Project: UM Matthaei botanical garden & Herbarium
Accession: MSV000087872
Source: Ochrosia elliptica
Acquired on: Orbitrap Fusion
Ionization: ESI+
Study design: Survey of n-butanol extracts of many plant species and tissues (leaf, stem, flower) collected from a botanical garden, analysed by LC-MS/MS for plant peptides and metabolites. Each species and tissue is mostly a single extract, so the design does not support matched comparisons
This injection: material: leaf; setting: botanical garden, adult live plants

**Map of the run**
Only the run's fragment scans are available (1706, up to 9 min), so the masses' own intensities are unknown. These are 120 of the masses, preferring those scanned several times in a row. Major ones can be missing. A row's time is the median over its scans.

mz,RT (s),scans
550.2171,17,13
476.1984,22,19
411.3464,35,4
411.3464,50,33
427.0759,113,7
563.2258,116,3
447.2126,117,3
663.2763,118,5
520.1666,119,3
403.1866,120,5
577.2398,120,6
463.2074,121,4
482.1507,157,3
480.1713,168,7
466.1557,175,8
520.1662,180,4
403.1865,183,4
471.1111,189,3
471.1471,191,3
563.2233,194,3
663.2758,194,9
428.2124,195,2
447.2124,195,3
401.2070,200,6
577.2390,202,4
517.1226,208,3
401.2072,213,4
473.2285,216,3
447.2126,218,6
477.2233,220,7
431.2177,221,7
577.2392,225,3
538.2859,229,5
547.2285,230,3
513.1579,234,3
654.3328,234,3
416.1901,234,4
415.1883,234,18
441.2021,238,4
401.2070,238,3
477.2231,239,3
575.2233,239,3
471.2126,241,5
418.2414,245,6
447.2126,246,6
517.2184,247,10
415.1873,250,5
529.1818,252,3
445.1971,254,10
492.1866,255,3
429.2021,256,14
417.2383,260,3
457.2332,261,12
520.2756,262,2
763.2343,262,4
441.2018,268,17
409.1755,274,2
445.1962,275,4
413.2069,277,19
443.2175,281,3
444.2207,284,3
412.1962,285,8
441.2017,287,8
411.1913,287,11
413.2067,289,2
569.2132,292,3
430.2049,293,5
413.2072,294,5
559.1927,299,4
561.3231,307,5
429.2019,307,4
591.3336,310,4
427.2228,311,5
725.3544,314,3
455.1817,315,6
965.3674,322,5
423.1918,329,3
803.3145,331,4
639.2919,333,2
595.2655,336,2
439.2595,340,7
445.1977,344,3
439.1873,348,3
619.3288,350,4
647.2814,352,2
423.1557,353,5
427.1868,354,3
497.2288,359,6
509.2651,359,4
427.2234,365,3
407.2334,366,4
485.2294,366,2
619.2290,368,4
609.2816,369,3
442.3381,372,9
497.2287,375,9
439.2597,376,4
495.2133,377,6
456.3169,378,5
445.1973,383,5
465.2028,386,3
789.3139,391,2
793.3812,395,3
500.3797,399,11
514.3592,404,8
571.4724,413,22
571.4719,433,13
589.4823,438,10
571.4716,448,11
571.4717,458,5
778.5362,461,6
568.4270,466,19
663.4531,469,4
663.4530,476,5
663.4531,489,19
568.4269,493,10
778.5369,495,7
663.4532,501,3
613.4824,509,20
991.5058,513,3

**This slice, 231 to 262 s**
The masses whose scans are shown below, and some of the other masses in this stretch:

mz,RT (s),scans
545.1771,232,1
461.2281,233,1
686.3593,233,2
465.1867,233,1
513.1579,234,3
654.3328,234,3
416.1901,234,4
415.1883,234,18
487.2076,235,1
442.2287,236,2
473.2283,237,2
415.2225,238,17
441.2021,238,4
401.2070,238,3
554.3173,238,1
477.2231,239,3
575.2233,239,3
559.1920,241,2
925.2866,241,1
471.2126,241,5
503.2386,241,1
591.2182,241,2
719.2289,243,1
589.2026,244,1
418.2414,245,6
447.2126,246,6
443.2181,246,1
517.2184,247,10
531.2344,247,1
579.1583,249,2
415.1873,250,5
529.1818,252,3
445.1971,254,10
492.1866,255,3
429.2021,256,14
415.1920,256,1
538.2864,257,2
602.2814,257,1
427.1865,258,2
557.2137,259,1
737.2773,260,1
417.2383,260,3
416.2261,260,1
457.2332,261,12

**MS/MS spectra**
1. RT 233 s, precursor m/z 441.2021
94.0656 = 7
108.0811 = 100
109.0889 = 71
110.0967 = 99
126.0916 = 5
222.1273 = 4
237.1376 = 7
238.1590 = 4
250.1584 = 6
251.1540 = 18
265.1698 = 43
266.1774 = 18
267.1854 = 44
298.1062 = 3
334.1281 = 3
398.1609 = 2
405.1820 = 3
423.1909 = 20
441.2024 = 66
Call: Best ion formula, uncertain: C24H29N2O6+.
Fragment ions: 94.0656: C6H8N+; 108.0811: C7H10N+; 110.0967: C7H12N+; 126.0916: C7H12NO+; 250.1584: C18H20N+; 251.1540: C17H19N2+; 265.1698: C18H21N2+; 266.1774: C18H22N2+•; 267.1854: C18H23N2+; 423.1909: C24H27N2O5+ (H2O lost); 441.2024: precursor

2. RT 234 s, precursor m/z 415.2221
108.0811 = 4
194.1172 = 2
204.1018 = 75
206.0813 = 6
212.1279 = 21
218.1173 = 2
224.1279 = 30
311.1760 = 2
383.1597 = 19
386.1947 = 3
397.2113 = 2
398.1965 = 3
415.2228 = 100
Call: Likely formula C23H30N2O5 ([M+H]+, ion C23H31N2O5+). Likely class: Corynanthean-type alkaloids.
Possible structures for C23H30N2O5 [M+H]+ (probability): Seredine, COC(=O)C1C(O)CCC2CN3CCc4c([nH]c5cc(OC)c(OC)cc45)C3CC21, p=10%; CC=C1CN2CCc3c([nH]c4cc(OC)c(OC)cc34)C2CC1C(CO)C(=O)OC (in silico), p=9%; not listed, p=81%
Fragment ions: 108.0811: C7H10N+; 204.1018: C12H14NO2+; 206.0813: C11H12NO3+; 212.1279: C11H18NO3+; 224.1279: C12H18NO3+; 398.1965: C23H28NO5+ (NH3 lost); 415.2228: precursor

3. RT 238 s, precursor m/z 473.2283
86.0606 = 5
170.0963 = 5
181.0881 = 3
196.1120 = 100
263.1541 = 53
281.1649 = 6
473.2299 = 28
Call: Candidate ion formulas, none certain: C25H33N2O7+ 0.80. If right, neutral C25H32N2O7, [M+H]+. Assuming C25H33N2O7+: fragments: 281.1649 C18H21N2O+, 263.1541 C18H19N2+, 196.1120 C14H14N+, 170.0963 C12H12N+, 86.0606 C4H8NO+.

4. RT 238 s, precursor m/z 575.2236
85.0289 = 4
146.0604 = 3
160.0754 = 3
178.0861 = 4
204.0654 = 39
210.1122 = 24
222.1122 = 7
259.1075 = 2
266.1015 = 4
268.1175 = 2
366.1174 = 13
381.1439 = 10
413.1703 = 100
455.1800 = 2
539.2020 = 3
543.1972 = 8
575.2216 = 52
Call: Best ion formula, uncertain: C28H35N2O11+. Another ion of the same compound would help confirm this.
Fragment ions: 204.0654: C11H10NO3+; 210.1122: C11H16NO3+; 222.1122: C12H16NO3+; 366.1174: C17H20NO8+; 381.1439: C21H21N2O5+; 413.1703: C22H25N2O6+; 543.1972: C27H31N2O10+ (CH4O lost); 575.2216: precursor

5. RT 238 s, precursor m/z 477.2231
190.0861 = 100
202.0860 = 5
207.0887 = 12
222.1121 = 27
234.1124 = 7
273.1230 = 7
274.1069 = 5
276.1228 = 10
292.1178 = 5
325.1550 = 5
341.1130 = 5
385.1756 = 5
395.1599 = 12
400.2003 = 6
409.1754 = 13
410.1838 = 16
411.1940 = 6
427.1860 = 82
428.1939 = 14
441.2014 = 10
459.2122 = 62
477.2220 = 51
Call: Likely formula C24H32N2O8 ([M+H]+, ion C24H33N2O8+).
Fragment ions: 190.0861: C11H12NO2+; 202.0860: C12H12NO2+; 207.0887: C11H13NO3+•; 222.1121: C12H16NO3+; 234.1124: C13H16NO3+; 273.1230: C15H17N2O3+; 274.1069: C15H16NO4+; 276.1228: C15H18NO4+; 292.1178: C15H18NO5+; 325.1550: C19H21N2O3+; 385.1756: C21H25N2O5+ (C3H8O3 lost); 395.1599: C22H23N2O5+; 409.1754: C23H25N2O5+; 410.1838: C23H26N2O5+•; 411.1940: C23H27N2O5+; 427.1860: C23H27N2O6+; 428.1939: C23H28N2O6+•; 441.2014: C24H29N2O6+ (2 H2O lost); 459.2122: C24H31N2O7+ (H2O lost); 477.2220: precursor

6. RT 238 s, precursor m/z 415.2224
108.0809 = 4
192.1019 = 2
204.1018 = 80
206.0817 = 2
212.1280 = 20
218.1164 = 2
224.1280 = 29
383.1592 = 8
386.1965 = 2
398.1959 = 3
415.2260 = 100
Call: Candidate ion formulas, none certain: C23H31N2O5+ 0.88. If right, neutral C23H30N2O5, [M+H]+. Assuming C23H31N2O5+: assigned ions: 224.1280 C12H18NO3+, 212.1280 C11H18NO3+, 204.1018 C12H14NO2+, 108.0809 C7H10N+.

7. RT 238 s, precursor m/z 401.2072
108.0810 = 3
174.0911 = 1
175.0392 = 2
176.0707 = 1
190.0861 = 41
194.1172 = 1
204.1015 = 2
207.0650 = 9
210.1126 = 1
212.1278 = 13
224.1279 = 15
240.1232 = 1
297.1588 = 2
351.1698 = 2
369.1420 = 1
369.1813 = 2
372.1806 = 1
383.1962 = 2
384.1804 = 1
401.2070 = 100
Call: Likely formula C22H28N2O5 ([M+H]+, ion C22H29N2O5+). Likely class: Corynanthean-type alkaloids.
Fragment ions: 108.0810: C7H10N+; 175.0392: C10H7O3+; 190.0861: C11H12NO2+; 204.1015: C12H14NO2+; 207.0650: C11H11O4+; 212.1278: C11H18NO3+; 224.1279: C12H18NO3+; 297.1588: C18H21N2O2+; 351.1698: C21H23N2O3+; 369.1813: C21H25N2O4+ (CH4O lost); 383.1962: C22H27N2O4+ (H2O lost); 401.2070: precursor

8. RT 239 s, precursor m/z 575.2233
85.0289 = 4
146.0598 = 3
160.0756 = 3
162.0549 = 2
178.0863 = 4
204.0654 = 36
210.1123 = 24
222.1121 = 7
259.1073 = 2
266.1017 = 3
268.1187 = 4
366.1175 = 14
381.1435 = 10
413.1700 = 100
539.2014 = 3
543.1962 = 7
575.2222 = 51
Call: Candidate ion formulas, none certain: C28H35N2O11+ 0.60. Assuming C28H35N2O11+: fragment formulas: 543.1962 C27H31N2O10+, 413.1700 C22H25N2O6+, 381.1435 C21H21N2O5+, 366.1175 C17H20NO8+, 222.1121 C12H16NO3+, 210.1123 C11H16NO3+, 204.0654 C11H10NO3+, 85.0289 C4H5O2+. Precursor loses C6H10O5 to 413.1700.

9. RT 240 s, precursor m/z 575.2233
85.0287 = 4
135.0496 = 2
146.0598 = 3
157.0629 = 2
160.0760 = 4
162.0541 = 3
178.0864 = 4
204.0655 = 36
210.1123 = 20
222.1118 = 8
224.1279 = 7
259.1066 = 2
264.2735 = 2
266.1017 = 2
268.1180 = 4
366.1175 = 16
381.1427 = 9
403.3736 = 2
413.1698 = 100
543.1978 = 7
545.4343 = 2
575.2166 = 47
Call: Candidate ion formulas, none certain: C28H35N2O11+ 0.20. Precursor loses C6H10O5 to 413.1698.

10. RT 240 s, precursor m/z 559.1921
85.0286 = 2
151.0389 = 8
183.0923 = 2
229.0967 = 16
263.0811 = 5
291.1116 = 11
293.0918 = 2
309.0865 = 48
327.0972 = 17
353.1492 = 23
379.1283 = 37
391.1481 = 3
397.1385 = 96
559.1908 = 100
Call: Likely formula C27H30N2O11 ([M+H]+, ion C27H31N2O11+).
Possible structures for C27H30N2O11 [M+H]+ (probability): C=CC1C(OC2OC(CO)C(O)C(O)C2O)OC=C(C(=O)O)C1CC1=NC(C(=O)O)Cc2c1[nH]c1ccccc21 (in silico), p=13%; C=CC1C(OC2OC(CO)C(O)C(O)C2O)OC=C2C(=O)N3C(C(=O)O)CC4(C(=O)Nc5ccccc54)C3CC21, p=4%; not listed, p=83%
Fragment ions: 151.0389: C8H7O3+; 229.0967: C13H13N2O2+; 263.0811: C16H11N2O2+; 291.1116: C18H15N2O2+; 309.0865: C17H13N2O4+; 327.0972: C17H15N2O5+; 353.1492: C20H21N2O4+; 379.1283: C21H19N2O5+; 397.1385: C21H21N2O6+; 559.1908: precursor

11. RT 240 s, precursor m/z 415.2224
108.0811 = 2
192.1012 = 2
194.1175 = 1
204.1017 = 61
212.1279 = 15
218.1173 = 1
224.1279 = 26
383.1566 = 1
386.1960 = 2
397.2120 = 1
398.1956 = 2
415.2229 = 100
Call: Likely formula C23H30N2O5 ([M+H]+, ion C23H31N2O5+). Likely class: Corynanthean-type alkaloids.
Possible structures for C23H30N2O5 [M+H]+ (probability): Seredine, COC(=O)C1C(O)CCC2CN3CCc4c([nH]c5cc(OC)c(OC)cc45)C3CC21, p=10%; CC=C1CN2CCc3c([nH]c4cc(OC)c(OC)cc34)C2CC1C(CO)C(=O)OC (in silico), p=9%; not listed, p=81%
Fragment ions: 204.1017: C12H14NO2+; 212.1279: C11H18NO3+; 224.1279: C12H18NO3+; 415.2229: precursor

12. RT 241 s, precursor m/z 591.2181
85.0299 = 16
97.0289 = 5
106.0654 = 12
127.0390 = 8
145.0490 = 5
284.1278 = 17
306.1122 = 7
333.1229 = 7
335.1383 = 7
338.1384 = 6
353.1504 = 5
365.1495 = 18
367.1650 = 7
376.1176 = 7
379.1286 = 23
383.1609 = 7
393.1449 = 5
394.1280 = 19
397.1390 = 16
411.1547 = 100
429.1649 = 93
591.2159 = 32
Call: Likely formula C28H34N2O12 ([M+H]+, ion C28H35N2O12+).
Fragment ions: 97.0289: C5H5O2+; 106.0654: C7H8N+; 127.0390: C6H7O3+; 145.0490: C6H9O4+; 284.1278: C17H18NO3+; 306.1122: C19H16NO3+; 333.1229: C20H17N2O3+; 335.1383: C20H19N2O3+; 338.1384: C20H20NO4+; 353.1504: C20H21N2O4+; 365.1495: C21H21N2O4+; 367.1650: C21H23N2O4+; 379.1286: C21H19N2O5+; 383.1609: C21H23N2O5+; 393.1449: C22H21N2O5+; 394.1280: C22H20NO6+; 397.1390: C21H21N2O6+; 411.1547: C22H23N2O6+; 429.1649: C22H25N2O7+; 591.2159: precursor

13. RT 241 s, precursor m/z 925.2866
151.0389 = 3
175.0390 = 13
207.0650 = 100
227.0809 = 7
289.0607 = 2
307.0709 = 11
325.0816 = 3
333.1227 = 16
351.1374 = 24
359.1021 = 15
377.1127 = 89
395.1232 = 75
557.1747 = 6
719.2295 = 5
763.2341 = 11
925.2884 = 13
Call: Best ion formula, uncertain: C38H53O26+. Another ion of the same compound would help confirm this. Much of the strong signal is not assigned to this ion.

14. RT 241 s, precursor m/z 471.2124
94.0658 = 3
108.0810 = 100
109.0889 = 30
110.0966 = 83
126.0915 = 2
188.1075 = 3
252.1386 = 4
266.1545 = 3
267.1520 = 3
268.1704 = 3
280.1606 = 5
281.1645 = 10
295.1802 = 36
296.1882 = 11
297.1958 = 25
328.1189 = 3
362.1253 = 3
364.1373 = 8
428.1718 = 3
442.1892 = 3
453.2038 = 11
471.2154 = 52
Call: The ion is C25H31N2O7+.
Fragment ions: 108.0810: C7H10N+; 110.0966: C7H12N+; 281.1645: C18H21N2O+; 295.1802: C19H23N2O+; 296.1882: C19H24N2O+•; 297.1958: C19H25N2O+; 453.2038: C25H29N2O6+ (H2O lost); 471.2154: precursor

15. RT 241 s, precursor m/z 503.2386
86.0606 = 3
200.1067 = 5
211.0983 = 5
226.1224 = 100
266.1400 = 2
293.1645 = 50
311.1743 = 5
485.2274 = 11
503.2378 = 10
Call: Candidate ion formulas, none certain: C26H35N2O8+ 0.75. If right, neutral C26H34N2O8, [M+H]+. Assuming C26H35N2O8+: fragments: 485.2274 C26H33N2O7+, 311.1743 C19H23N2O2+, 293.1645 C19H21N2O+, 226.1224 C15H16NO+, 200.1067 C13H14NO+. Precursor loses H2O to 485.2274.

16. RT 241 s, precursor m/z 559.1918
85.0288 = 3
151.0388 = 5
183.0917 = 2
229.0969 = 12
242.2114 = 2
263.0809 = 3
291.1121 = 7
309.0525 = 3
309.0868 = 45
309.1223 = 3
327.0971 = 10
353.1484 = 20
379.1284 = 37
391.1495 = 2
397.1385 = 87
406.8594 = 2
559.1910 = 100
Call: Likely formula C27H30N2O11 ([M+H]+, ion C27H31N2O11+).
Possible structures for C27H30N2O11 [M+H]+ (probability): C=CC1C(OC2OC(CO)C(O)C(O)C2O)OC=C(C(=O)O)C1CC1=NC(C(=O)O)Cc2c1[nH]c1ccccc21 (in silico), p=13%; C=CC1C(OC2OC(CO)C(O)C(O)C2O)OC=C2C(=O)N3C(C(=O)O)CC4(C(=O)Nc5ccccc54)C3CC21, p=4%; not listed, p=83%
Fragment ions: 151.0388: C8H7O3+; 229.0969: C13H13N2O2+; 291.1121: C18H15N2O2+; 309.0868: C17H13N2O4+; 327.0971: C17H15N2O5+; 353.1484: C20H21N2O4+; 379.1284: C21H19N2O5+; 397.1385: C21H21N2O6+; 559.1910: precursor

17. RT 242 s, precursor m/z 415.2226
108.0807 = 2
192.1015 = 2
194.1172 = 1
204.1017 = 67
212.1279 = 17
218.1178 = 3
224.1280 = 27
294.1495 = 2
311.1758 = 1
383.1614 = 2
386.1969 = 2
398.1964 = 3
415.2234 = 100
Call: Likely formula C23H30N2O5 ([M+H]+, ion C23H31N2O5+). Likely class: Corynanthean-type alkaloids.
Possible structures for C23H30N2O5 [M+H]+ (probability): Seredine, COC(=O)C1C(O)CCC2CN3CCc4c([nH]c5cc(OC)c(OC)cc45)C3CC21, p=10%; CC=C1CN2CCc3c([nH]c4cc(OC)c(OC)cc34)C2CC1C(CO)C(=O)OC (in silico), p=9%; not listed, p=81%
Fragment ions: 204.1017: C12H14NO2+; 212.1279: C11H18NO3+; 224.1280: C12H18NO3+; 398.1964: C23H28NO5+ (NH3 lost); 415.2234: precursor

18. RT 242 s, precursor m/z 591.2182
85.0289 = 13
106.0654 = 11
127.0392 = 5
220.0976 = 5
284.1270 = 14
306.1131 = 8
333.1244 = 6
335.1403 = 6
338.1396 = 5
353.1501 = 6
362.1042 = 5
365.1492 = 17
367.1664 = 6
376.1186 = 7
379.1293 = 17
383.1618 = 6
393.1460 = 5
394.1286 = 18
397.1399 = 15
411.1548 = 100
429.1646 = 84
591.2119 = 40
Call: Likely formula C28H34N2O12 ([M+H]+, ion C28H35N2O12+).
Fragment ions: 85.0289: C4H5O2+; 106.0654: C7H8N+; 127.0392: C6H7O3+; 220.0976: C12H14NO3+; 284.1270: C17H18NO3+; 306.1131: C19H16NO3+; 333.1244: C20H17N2O3+; 335.1403: C20H19N2O3+; 338.1396: C20H20NO4+; 353.1501: C20H21N2O4+; 365.1492: C21H21N2O4+; 367.1664: C21H23N2O4+; 379.1293: C21H19N2O5+; 383.1618: C21H23N2O5+; 393.1460: C22H21N2O5+; 394.1286: C22H20NO6+; 397.1399: C21H21N2O6+; 411.1548: C22H23N2O6+; 429.1646: C22H25N2O7+

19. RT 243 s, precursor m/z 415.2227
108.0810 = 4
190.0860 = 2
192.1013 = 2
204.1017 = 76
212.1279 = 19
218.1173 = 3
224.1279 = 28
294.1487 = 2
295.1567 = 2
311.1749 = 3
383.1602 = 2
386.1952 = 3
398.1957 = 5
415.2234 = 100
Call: Likely formula C23H30N2O5 ([M+H]+, ion C23H31N2O5+). Likely class: Corynanthean-type alkaloids.
Possible structures for C23H30N2O5 [M+H]+ (probability): Seredine, COC(=O)C1C(O)CCC2CN3CCc4c([nH]c5cc(OC)c(OC)cc45)C3CC21, p=10%; CC=C1CN2CCc3c([nH]c4cc(OC)c(OC)cc34)C2CC1C(CO)C(=O)OC (in silico), p=9%; not listed, p=81%
Fragment ions: 108.0810: C7H10N+; 204.1017: C12H14NO2+; 212.1279: C11H18NO3+; 224.1279: C12H18NO3+; 398.1957: C23H28NO5+ (NH3 lost); 415.2234: precursor

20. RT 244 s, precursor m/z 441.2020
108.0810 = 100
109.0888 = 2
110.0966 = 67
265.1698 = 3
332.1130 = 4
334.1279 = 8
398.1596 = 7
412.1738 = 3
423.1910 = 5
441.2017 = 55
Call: Best ion formula, uncertain: C24H29N2O6+.
Fragment ions: 108.0810: C7H10N+; 110.0966: C7H12N+; 332.1130: C17H18NO6+; 334.1279: C17H20NO6+; 398.1596: C22H24NO6+ (C2H5N lost); 423.1910: C24H27N2O5+ (H2O lost); 441.2017: precursor

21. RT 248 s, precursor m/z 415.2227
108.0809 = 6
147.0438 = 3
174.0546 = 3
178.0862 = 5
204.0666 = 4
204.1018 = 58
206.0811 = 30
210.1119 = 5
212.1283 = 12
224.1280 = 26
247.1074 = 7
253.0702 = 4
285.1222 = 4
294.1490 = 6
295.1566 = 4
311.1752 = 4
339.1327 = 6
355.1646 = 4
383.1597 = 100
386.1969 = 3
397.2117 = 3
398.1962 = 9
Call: Likely formula C23H30N2O5 ([M+H]+, ion C23H31N2O5+). Likely class: Corynanthean-type alkaloids.
Possible structures for C23H30N2O5 [M+H]+ (probability): Seredine, COC(=O)C1C(O)CCC2CN3CCc4c([nH]c5cc(OC)c(OC)cc45)C3CC21, p=10%; CC=C1CN2CCc3c([nH]c4cc(OC)c(OC)cc34)C2CC1C(CO)C(=O)OC (in silico), p=9%; not listed, p=81%
Fragment ions: 108.0809: C7H10N+; 178.0862: C10H12NO2+; 204.0666: C11H10NO3+; 204.1018: C12H14NO2+; 206.0811: C11H12NO3+; 210.1119: C11H16NO3+; 212.1283: C11H18NO3+; 224.1280: C12H18NO3+; 247.1074: C13H15N2O3+; 285.1222: C16H17N2O3+; 294.1490: C19H20NO2+; 311.1752: C19H23N2O2+; 398.1962: C23H28NO5+ (NH3 lost)

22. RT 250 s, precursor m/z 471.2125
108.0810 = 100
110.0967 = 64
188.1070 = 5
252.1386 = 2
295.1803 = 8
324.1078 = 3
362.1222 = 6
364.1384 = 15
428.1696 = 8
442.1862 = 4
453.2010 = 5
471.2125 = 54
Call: The ion is C25H31N2O7+.
Fragment ions: 108.0810: C7H10N+; 110.0967: C7H12N+; 188.1070: C12H14NO+; 295.1803: C19H23N2O+; 362.1222: C18H20NO7+; 364.1384: C18H22NO7+; 428.1696: C23H26NO7+ (C2H5N lost); 442.1862: C24H28NO7+ (CH3N lost); 453.2010: C25H29N2O6+ (H2O lost); 471.2125: precursor

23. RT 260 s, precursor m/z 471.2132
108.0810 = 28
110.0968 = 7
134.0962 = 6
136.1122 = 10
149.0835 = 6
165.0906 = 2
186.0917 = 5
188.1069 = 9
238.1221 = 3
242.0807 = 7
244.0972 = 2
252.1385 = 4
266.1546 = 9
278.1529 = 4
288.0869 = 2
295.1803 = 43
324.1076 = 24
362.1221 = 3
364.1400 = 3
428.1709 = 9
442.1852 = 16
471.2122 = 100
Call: Likely formula C25H30N2O7 ([M+H]+, ion C25H31N2O7+).
Fragment ions: 108.0810: C7H10N+; 110.0968: C7H12N+; 134.0962: C9H12N+; 136.1122: C9H14N+; 149.0835: C9H11NO+•; 165.0906: C10H13O2+; 186.0917: C12H12NO+; 188.1069: C12H14NO+; 238.1221: C16H16NO+; 242.0807: C14H12NO3+; 244.0972: C14H14NO3+; 252.1385: C17H18NO+; 266.1546: C18H20NO+; 278.1529: C19H20NO+; 288.0869: C15H14NO5+; 295.1803: C19H23N2O+; 324.1076: C15H18NO7+; 362.1221: C18H20NO7+; 364.1400: C18H22NO7+; 428.1709: C23H26NO7+ (C2H5N lost); 442.1852: C24H28NO7+ (CH3N lost); 471.2122: precursor

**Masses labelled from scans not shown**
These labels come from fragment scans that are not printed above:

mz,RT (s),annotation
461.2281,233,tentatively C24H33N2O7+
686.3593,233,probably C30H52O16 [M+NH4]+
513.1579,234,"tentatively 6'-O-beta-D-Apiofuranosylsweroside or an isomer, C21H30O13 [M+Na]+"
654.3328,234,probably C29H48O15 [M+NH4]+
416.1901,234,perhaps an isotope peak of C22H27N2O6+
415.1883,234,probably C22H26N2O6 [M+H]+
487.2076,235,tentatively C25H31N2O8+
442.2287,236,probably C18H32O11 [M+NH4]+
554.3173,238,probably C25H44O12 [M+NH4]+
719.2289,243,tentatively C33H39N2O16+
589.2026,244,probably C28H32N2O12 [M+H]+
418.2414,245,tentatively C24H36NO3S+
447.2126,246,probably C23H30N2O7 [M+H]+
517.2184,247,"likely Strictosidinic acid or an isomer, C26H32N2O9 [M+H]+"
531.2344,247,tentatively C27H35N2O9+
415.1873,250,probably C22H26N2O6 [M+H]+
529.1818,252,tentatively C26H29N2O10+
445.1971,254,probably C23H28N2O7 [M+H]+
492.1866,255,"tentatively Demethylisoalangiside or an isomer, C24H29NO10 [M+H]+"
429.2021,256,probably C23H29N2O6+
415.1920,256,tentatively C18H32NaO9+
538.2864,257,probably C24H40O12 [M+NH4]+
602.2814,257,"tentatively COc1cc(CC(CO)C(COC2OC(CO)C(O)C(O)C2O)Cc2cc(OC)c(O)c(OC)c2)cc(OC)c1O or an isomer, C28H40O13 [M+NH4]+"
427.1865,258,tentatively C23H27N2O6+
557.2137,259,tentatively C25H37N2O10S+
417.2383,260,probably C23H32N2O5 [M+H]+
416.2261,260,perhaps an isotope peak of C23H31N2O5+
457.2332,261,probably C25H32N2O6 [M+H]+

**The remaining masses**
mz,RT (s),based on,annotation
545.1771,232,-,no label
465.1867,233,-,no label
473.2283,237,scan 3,no label
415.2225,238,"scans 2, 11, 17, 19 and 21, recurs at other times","probably C23H30N2O5 [M+H]+ (perhaps background, or a peak's tail)"
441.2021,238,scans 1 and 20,tentatively C24H29N2O6+
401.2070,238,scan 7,probably C22H28N2O5 [M+H]+
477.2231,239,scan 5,probably C24H32N2O8 [M+H]+
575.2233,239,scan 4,tentatively C28H35N2O11+
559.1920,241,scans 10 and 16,probably C27H30N2O11 [M+H]+
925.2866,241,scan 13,tentatively C38H53O26+ (the spectrum may be mixed)
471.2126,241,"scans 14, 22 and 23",probably C25H30N2O7 [M+H]+
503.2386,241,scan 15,no label
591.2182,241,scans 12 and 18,probably C28H34N2O12 [M+H]+
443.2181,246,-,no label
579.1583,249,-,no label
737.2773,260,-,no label